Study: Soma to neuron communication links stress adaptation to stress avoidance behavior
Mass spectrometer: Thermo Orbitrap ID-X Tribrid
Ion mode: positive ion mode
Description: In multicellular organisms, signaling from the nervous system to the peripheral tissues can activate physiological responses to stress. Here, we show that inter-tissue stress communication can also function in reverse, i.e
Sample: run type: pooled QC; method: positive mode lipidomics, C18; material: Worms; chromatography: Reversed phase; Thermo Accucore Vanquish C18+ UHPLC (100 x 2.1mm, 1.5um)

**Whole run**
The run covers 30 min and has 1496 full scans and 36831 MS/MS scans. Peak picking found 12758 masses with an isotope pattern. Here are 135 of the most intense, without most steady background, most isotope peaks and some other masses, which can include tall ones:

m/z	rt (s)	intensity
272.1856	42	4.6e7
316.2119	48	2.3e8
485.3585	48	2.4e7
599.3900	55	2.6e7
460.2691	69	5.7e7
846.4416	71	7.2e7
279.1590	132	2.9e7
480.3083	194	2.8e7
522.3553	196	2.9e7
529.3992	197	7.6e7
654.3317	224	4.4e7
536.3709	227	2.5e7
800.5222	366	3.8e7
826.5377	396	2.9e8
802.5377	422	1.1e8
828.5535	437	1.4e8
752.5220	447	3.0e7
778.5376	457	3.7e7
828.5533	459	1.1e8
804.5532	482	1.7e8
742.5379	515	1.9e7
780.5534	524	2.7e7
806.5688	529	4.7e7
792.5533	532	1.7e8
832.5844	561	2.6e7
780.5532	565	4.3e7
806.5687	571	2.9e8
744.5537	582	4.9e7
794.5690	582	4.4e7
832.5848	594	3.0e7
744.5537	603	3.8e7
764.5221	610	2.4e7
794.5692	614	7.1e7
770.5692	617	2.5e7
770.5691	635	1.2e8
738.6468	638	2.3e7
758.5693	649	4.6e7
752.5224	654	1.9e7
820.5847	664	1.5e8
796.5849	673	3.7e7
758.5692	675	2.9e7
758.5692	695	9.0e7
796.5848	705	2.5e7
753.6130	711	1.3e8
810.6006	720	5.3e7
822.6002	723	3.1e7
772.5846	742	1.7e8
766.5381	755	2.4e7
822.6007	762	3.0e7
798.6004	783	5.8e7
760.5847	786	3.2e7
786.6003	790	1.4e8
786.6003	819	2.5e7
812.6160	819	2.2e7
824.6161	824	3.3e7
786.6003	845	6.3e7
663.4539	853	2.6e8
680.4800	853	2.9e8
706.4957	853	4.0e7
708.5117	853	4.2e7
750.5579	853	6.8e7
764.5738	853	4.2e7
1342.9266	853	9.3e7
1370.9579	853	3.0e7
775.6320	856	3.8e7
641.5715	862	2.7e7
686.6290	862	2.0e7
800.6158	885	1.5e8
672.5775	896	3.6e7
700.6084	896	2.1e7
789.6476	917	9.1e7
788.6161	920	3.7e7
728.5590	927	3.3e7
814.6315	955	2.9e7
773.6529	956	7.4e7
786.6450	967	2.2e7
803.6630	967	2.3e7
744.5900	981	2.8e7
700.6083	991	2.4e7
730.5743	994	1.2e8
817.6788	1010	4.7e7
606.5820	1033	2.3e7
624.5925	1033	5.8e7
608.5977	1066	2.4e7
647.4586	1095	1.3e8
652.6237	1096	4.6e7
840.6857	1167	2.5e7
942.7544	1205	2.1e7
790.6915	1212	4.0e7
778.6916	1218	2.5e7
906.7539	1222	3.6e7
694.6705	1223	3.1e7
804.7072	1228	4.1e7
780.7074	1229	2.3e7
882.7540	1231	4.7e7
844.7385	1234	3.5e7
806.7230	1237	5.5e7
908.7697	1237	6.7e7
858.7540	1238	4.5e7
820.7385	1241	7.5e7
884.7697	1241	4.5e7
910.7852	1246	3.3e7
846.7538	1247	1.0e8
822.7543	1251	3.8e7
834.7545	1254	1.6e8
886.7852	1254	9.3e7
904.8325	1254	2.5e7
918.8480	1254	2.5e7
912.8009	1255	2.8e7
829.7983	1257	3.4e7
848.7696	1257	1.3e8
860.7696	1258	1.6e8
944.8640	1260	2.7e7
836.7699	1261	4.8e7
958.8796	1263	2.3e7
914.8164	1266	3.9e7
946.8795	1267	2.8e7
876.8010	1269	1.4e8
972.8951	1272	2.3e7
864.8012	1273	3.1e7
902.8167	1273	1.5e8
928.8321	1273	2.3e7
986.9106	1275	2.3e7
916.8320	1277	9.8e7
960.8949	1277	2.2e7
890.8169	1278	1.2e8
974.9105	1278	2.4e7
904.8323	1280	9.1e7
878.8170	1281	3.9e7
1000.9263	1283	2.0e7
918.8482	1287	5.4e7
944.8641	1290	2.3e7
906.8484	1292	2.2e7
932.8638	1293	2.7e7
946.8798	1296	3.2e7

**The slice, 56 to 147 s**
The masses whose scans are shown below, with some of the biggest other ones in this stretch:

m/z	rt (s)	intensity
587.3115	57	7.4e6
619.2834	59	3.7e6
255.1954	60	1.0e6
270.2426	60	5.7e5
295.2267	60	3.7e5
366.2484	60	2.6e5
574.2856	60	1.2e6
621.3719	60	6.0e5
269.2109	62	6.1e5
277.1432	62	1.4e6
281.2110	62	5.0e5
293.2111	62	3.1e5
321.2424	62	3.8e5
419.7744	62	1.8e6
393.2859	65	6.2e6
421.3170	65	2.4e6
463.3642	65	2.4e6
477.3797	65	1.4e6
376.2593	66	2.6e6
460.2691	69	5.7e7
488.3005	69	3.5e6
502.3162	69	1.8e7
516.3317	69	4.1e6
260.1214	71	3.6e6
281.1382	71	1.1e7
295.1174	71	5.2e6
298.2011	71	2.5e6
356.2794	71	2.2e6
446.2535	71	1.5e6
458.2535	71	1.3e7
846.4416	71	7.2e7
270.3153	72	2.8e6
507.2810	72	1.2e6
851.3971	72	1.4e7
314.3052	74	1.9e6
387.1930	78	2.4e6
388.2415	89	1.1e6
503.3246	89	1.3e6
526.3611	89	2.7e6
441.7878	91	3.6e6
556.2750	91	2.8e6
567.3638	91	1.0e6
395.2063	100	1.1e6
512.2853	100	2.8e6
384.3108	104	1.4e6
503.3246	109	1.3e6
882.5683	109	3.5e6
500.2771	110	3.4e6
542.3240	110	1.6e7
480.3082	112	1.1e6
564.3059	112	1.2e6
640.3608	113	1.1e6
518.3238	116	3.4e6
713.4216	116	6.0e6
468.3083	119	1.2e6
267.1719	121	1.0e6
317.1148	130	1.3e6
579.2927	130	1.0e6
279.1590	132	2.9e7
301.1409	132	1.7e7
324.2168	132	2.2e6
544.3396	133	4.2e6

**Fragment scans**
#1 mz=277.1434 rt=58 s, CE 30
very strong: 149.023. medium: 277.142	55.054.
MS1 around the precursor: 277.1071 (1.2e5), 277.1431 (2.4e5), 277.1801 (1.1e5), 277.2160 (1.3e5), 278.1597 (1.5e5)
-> Composition C16H21O4+; not identified further.
Peaks: 55.054 = C4H7+ | 149.023 = C8H5O3+ | 277.142 = C16H21O4+ (precursor)

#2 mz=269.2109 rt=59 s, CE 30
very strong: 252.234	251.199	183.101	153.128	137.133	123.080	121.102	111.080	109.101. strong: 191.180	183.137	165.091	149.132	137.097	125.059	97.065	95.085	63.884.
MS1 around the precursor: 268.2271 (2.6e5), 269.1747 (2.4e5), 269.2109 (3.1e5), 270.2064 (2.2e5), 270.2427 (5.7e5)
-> Composition C16H29O3+; not identified further.
Peaks: 95.085 = C7H11+ | 97.065 = C6H9O+ | 109.101 = C8H13+ | 111.080 = C7H11O+ | 121.102 = C9H13+ | 123.080 = C8H11O+ | 125.059 = C7H9O2+ | 137.133 = C10H17+ | 149.132 = C11H17+ | 153.128 = C10H17O+ | 183.101 = C10H15O3+ loss of C6H14 | 183.137 = C11H19O2+ loss of C5H10O | 191.180 = C14H23+ loss of C2H6O3 | 251.199 = C16H27O2+ loss of H2O

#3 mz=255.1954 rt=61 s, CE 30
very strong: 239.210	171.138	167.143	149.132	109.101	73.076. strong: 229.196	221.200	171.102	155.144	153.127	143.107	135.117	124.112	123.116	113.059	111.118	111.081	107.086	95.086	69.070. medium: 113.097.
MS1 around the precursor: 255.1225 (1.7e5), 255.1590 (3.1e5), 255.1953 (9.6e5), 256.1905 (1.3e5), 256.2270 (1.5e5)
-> Composition C15H27O3+; not identified further.
Peaks: 69.070 = C5H9+ | 95.086 = C7H11+ | 107.086 = C8H11+ | 109.101 = C8H13+ | 111.081 = C7H11O+ | 113.059 = C6H9O2+ | 123.116 = C9H15+ | 135.117 = C10H15+ | 143.107 = C8H15O2+ | 149.132 = C11H17+ | 153.127 = C10H17O+ | 155.144 = C10H19O+ | 167.143 = C11H19O+ loss of C4H8O2 | 171.138 = C10H19O2+ loss of C5H8O

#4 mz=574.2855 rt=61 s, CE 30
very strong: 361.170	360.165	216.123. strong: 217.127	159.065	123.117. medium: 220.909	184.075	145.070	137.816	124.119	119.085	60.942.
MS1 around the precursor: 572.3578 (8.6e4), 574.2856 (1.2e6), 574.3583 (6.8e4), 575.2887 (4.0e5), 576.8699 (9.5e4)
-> Ion formula probably C27H44NO12+. Another ion of the same compound would help confirm this.
Peaks: 119.085 = C9H11+ | 123.117 = C9H15+ | 159.065 = C7H11O4+ | 184.075 = C12H10NO+ | 216.123 = C10H18NO4+ | 360.165 = C16H26NO8+ | 361.170 = C13H29O11+

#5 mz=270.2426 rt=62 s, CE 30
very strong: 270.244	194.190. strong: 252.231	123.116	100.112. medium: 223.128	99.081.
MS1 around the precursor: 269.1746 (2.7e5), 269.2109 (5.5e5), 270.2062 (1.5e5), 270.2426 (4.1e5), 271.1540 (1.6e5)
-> Composition C16H32NO2+; not identified further.
Peaks: 99.081 = C6H11O+ | 100.112 = C6H14N+ | 123.116 = C9H15+ | 194.190 = C13H24N+ loss of C3H8O2 | 252.231 = C16H30NO+ loss of H2O | 270.244 = C16H32NO2+ (precursor)

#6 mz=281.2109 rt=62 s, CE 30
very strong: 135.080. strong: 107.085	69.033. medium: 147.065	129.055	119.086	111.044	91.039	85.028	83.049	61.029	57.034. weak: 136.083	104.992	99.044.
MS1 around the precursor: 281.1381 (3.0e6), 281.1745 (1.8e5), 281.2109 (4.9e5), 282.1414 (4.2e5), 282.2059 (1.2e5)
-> Ion formula probably C17H29O3+. The spectrum may be mixed.
Chance of each structure for C17H28O3 [M+H]+: 12% Dihydropanaxacol, CCCCCCCC(O)C(O)CC#CC#CC(O)CC | 88% other
Peaks: 57.034 = C3H5O+ | 61.029 = C2H5O2+ | 69.033 = C4H5O+ | 83.049 = C5H7O+ | 85.028 = C4H5O2+ | 91.039 = C3H7O3+ | 99.044 = C5H7O2+ | 107.085 = C8H11+ | 111.044 = C6H7O2+ | 119.086 = C9H11+ | 129.055 = C6H9O3+ | 135.080 = C9H11O+

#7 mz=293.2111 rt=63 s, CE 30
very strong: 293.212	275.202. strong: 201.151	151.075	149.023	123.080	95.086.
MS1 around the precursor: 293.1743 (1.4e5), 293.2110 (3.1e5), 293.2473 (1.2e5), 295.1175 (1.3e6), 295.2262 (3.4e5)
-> Ion formula probably C18H29O3+. A better scan would help confirm this.
Peaks: 95.086 = C7H11+ | 123.080 = C8H11O+ | 151.075 = C9H11O2+ | 293.212 = C18H29O3+ (precursor)

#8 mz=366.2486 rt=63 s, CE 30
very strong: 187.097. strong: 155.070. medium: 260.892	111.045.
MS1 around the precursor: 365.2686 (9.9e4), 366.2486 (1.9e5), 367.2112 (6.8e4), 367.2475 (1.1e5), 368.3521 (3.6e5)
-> Composition C17H36NO7+; not identified further.
Peaks: 111.045 = C6H7O2+ | 155.070 = C8H11O3+ | 187.097 = C9H15O4+

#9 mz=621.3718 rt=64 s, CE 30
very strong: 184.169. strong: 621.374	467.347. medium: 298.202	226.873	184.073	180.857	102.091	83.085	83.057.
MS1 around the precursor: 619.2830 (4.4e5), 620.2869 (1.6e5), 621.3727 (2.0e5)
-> Low-mass fragments fit 102.091 C5H12NO+, 83.085 C6H11+.

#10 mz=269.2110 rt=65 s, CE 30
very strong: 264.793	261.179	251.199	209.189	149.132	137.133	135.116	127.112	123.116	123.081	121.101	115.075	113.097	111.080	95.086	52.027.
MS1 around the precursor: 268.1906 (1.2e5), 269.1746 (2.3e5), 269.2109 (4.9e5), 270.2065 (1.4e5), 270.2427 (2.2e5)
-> Composition C16H29O3+; not identified further.
Chance of each structure for C16H28O3 [M+H]+: 11% (2,6,9,10,10-pentamethyl-1-oxaspiro[4.5]decan-6-yl) acetate, CC(=O)OC1(C)CCC(C)C(C)(C)C12CCC(C)O2 | 9% Trichobisabolin D, CC(=O)OC(C)CCCC(C)C1C=CC(C)(O)CC1 | 80% other
Peaks: 95.086 = C7H11+ | 111.080 = C7H11O+ | 113.097 = C7H13O+ | 115.075 = C6H11O2+ | 121.101 = C9H13+ | 123.116 = C9H15+ | 127.112 = C8H15O+ | 135.116 = C10H15+ | 137.133 = C10H17+ | 149.132 = C11H17+ | 209.189 = C14H25O+ loss of C2H4O2

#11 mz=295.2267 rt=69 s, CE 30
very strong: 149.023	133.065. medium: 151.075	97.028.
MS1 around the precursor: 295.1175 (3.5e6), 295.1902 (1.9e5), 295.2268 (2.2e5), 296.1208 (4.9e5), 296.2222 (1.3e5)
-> Likely formula C18H30O3 ([M+H]+, ion C18H31O3+). The spectrum may be mixed.
Peaks: 97.028 = C5H5O2+ | 133.065 = C9H9O+ | 151.075 = C9H11O2+

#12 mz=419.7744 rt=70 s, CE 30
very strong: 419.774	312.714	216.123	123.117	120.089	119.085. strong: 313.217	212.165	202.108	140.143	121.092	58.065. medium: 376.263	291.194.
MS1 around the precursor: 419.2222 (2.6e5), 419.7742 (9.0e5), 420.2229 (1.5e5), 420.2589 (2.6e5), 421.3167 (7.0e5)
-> Reads as multiply charged ion. Another ion of the same compound would help confirm this.

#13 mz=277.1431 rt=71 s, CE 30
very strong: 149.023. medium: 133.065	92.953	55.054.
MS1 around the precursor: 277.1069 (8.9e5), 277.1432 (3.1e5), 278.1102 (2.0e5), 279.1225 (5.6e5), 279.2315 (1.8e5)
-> Composition C16H21O4+; not identified further.
Peaks: 55.054 = C4H7+ | 133.065 = C9H9O+ | 149.023 = C8H5O3+

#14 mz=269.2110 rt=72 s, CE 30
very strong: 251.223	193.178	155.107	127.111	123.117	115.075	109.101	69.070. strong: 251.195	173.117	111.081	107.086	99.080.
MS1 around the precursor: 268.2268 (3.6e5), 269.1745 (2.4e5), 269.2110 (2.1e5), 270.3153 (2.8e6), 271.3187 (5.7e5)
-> Composition C16H29O3+; not identified further.
Peaks: 69.070 = C5H9+ | 99.080 = C6H11O+ | 107.086 = C8H11+ | 109.101 = C8H13+ | 111.081 = C7H11O+ | 115.075 = C6H11O2+ | 123.117 = C9H15+ | 127.111 = C8H15O+ | 155.107 = C9H15O2+ | 173.117 = C9H17O3+ loss of C7H12

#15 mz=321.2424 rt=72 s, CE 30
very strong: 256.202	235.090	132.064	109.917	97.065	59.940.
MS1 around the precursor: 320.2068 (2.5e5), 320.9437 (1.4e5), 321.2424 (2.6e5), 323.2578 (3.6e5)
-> Ion formula probably C20H33O3+. A better scan would help confirm this. Some main peaks are unassigned, so the spectrum may be mixed.

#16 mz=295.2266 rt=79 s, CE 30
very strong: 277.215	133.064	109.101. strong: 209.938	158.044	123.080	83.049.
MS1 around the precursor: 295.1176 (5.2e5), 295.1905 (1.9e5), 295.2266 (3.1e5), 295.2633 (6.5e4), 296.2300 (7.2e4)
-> Composition C18H31O3+; not identified further.
Peaks: 83.049 = C5H7O+ | 109.101 = C8H13+ | 123.080 = C8H11O+ | 133.064 = C9H9O+ | 277.215 = C18H29O2+ loss of H2O

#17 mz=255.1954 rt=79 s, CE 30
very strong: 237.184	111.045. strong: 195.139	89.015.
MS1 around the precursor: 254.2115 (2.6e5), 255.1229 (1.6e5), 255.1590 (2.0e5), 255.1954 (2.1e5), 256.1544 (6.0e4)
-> Composition C15H27O3+; not identified further.
Peaks: 111.045 = C6H7O2+ | 237.184 = C15H25O2+ loss of H2O

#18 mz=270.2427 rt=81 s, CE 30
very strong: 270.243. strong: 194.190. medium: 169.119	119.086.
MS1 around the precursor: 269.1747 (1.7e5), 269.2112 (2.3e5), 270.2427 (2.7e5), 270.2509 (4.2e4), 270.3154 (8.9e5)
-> Composition C16H32NO2+; not identified further.
Peaks: 119.086 = C9H11+ | 194.190 = C13H24N+ loss of C3H8O2 | 270.243 = C16H32NO2+ (precursor)

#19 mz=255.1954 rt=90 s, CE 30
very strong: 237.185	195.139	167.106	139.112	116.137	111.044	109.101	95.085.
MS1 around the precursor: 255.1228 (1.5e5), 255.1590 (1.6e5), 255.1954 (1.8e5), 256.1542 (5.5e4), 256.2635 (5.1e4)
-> Likely formula C15H26O3 ([M+H]+, ion C15H27O3+).
Chance of each structure for C15H26O3 [M+H]+: 28% 5-hexyl-2-hydroxy-2-pentyluran-3-one, CCCCCCC1=CC(=O)C(O)(CCCCC)O1 | 72% other
Peaks: 95.085 = C7H11+ | 109.101 = C8H13+ | 111.044 = C6H7O2+ | 139.112 = C9H15O+ | 167.106 = C10H15O2+ loss of C5H12O | 237.185 = C15H25O2+ loss of H2O

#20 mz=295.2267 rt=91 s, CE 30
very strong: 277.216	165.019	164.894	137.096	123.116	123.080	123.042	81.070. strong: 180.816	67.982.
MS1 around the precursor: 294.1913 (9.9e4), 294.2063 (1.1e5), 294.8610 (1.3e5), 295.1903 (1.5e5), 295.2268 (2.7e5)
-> Composition C18H31O3+; not identified further.
Peaks: 81.070 = C6H9+ | 123.080 = C8H11O+ | 123.116 = C9H15+ | 137.096 = C9H13O+ | 277.216 = C18H29O2+ loss of H2O

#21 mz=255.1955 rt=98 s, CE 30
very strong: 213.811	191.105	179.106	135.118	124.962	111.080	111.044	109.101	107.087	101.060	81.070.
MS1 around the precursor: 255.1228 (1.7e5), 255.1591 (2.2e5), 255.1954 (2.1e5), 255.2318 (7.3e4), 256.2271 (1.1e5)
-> Composition C15H27O3+; not identified further.
Chance of each structure for C15H26O3 [M+H]+: 11% 1,2-dihydroxy-alpha-bisabolol, CC(C)=CCCC(C)(O)C1CC=C(C)C(O)C1O | 7% (6-hydroxy-2,6-dimethylocta-2,7-dienyl) 3-methylbutanoate, C=CC(C)(O)CCC=C(C)COC(=O)CC(C)C | 82% other
Peaks: 81.070 = C6H9+ | 101.060 = C5H9O2+ | 109.101 = C8H13+ | 111.044 = C6H7O2+ | 111.080 = C7H11O+

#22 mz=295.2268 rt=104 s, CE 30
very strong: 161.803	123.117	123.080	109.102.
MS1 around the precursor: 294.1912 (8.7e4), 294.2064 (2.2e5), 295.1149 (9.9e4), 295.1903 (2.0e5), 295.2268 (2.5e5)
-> Composition C18H31O3+; not identified further.
Peaks: 109.102 = C8H13+ | 123.080 = C8H11O+ | 123.117 = C9H15+

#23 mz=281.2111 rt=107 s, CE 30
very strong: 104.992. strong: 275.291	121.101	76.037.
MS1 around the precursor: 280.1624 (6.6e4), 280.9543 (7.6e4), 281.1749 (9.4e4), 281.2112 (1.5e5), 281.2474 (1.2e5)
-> Composition C17H29O3+; not identified further. A better scan would help confirm this. Some main peaks are unassigned, so the spectrum may be mixed. The spectrum may be mixed.

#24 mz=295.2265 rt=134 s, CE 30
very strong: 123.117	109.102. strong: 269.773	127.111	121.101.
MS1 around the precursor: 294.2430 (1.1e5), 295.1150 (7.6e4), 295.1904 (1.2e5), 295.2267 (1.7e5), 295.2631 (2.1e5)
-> Composition C18H31O3+; not identified further.
Peaks: 109.102 = C8H13+ | 121.101 = C9H13+ | 123.117 = C9H15+ | 127.111 = C8H15O+

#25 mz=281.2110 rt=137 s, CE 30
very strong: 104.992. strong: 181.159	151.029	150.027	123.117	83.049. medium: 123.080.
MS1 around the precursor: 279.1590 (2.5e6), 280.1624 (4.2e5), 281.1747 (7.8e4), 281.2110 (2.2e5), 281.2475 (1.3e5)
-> Low-mass fragments fit 123.117 C9H15+, 123.080 C8H11O+, 83.049 C5H7O+. The spectrum may be mixed.

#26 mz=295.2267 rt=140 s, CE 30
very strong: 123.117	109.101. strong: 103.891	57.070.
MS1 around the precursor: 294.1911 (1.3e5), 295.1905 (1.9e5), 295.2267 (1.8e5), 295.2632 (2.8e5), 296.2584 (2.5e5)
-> Composition C18H31O3+; not identified further.
Chance of each structure for C18H30O3 [M+H]+: 26% colneleic acid, CCCCCC=CC=COC=CCCCCCCC(=O)O | 6% Sterebin D, CC(=O)C=CC1C(C)(O)C(O)CC2C(C)(C)CCCC21C | 68% other
Peaks: 57.070 = C4H9+ | 109.101 = C8H13+ | 123.117 = C9H15+

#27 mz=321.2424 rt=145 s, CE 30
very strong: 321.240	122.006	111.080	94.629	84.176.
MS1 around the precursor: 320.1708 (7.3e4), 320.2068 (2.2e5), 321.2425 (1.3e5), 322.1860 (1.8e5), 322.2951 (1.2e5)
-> Composition C20H33O3+; not identified further. A better scan would help confirm this. Some main peaks are unassigned, so the spectrum may be mixed. The spectrum may be mixed.

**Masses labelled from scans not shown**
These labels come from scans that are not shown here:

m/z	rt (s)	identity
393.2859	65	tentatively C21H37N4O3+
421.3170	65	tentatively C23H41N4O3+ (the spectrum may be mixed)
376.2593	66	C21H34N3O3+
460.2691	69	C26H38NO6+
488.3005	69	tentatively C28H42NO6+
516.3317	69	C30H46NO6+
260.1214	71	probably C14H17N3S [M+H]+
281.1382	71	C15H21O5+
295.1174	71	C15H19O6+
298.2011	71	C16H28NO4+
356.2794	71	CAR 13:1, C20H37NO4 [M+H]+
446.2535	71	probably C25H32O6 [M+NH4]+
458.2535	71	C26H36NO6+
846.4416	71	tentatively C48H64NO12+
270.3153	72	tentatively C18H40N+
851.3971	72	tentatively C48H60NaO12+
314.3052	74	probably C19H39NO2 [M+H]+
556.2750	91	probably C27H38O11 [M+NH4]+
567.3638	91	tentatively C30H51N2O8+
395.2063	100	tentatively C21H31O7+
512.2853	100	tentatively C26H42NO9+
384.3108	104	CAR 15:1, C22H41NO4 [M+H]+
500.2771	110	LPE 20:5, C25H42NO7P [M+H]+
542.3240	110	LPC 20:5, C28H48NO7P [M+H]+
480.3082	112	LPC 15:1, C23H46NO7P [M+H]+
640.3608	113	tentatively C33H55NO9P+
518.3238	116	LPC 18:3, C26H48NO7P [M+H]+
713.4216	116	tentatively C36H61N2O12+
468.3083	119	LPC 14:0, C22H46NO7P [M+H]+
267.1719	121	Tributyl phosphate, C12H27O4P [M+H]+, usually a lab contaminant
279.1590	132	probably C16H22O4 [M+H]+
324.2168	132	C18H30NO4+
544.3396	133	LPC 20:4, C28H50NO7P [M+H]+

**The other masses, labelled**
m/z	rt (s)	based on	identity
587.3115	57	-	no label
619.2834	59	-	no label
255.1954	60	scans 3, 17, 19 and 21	probably C15H26O3 [M+H]+
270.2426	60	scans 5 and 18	C16H32NO2+
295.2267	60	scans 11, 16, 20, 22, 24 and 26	probably C18H30O3 [M+H]+ (the spectrum may be mixed)
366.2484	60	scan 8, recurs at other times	C17H36NO7+ (perhaps background, or a peak's tail)
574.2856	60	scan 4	tentatively C27H44NO12+
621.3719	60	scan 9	no label
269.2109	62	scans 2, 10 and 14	C16H29O3+
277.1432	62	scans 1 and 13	C16H21O4+
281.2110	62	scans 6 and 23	tentatively C17H29O3+ (the spectrum may be mixed)
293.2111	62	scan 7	tentatively C18H29O3+
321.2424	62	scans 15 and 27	tentatively C20H33O3+ (the spectrum may be mixed)
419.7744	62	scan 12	probably a multiply charged ion
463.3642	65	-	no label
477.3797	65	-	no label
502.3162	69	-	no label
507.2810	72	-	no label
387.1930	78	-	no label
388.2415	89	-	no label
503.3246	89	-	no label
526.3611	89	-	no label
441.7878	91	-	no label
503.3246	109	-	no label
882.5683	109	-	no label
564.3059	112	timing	probably [M+Na]+ of the molecule that gives 542.3240 (LPC 20:5)
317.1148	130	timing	probably [M+K]+ of the molecule that gives 279.1590 (C16H22O4)
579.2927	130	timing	probably [2M+Na]+ of the molecule that gives 279.1590 (C16H22O4)
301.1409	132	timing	probably [M+Na]+ of the molecule that gives 279.1590 (C16H22O4)

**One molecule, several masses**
- At 110 s, 2 masses probably come from one molecule, LPC 20:5 (C28H48NO7P): 542.3240 [M+H]+ and 564.3059 [M+Na]+.
- At 132 s, 4 masses probably come from one molecule, C16H22O4: 279.1590 [M+H]+, 301.1409 [M+Na]+, 317.1148 [M+K]+ and 579.2927 [2M+Na]+.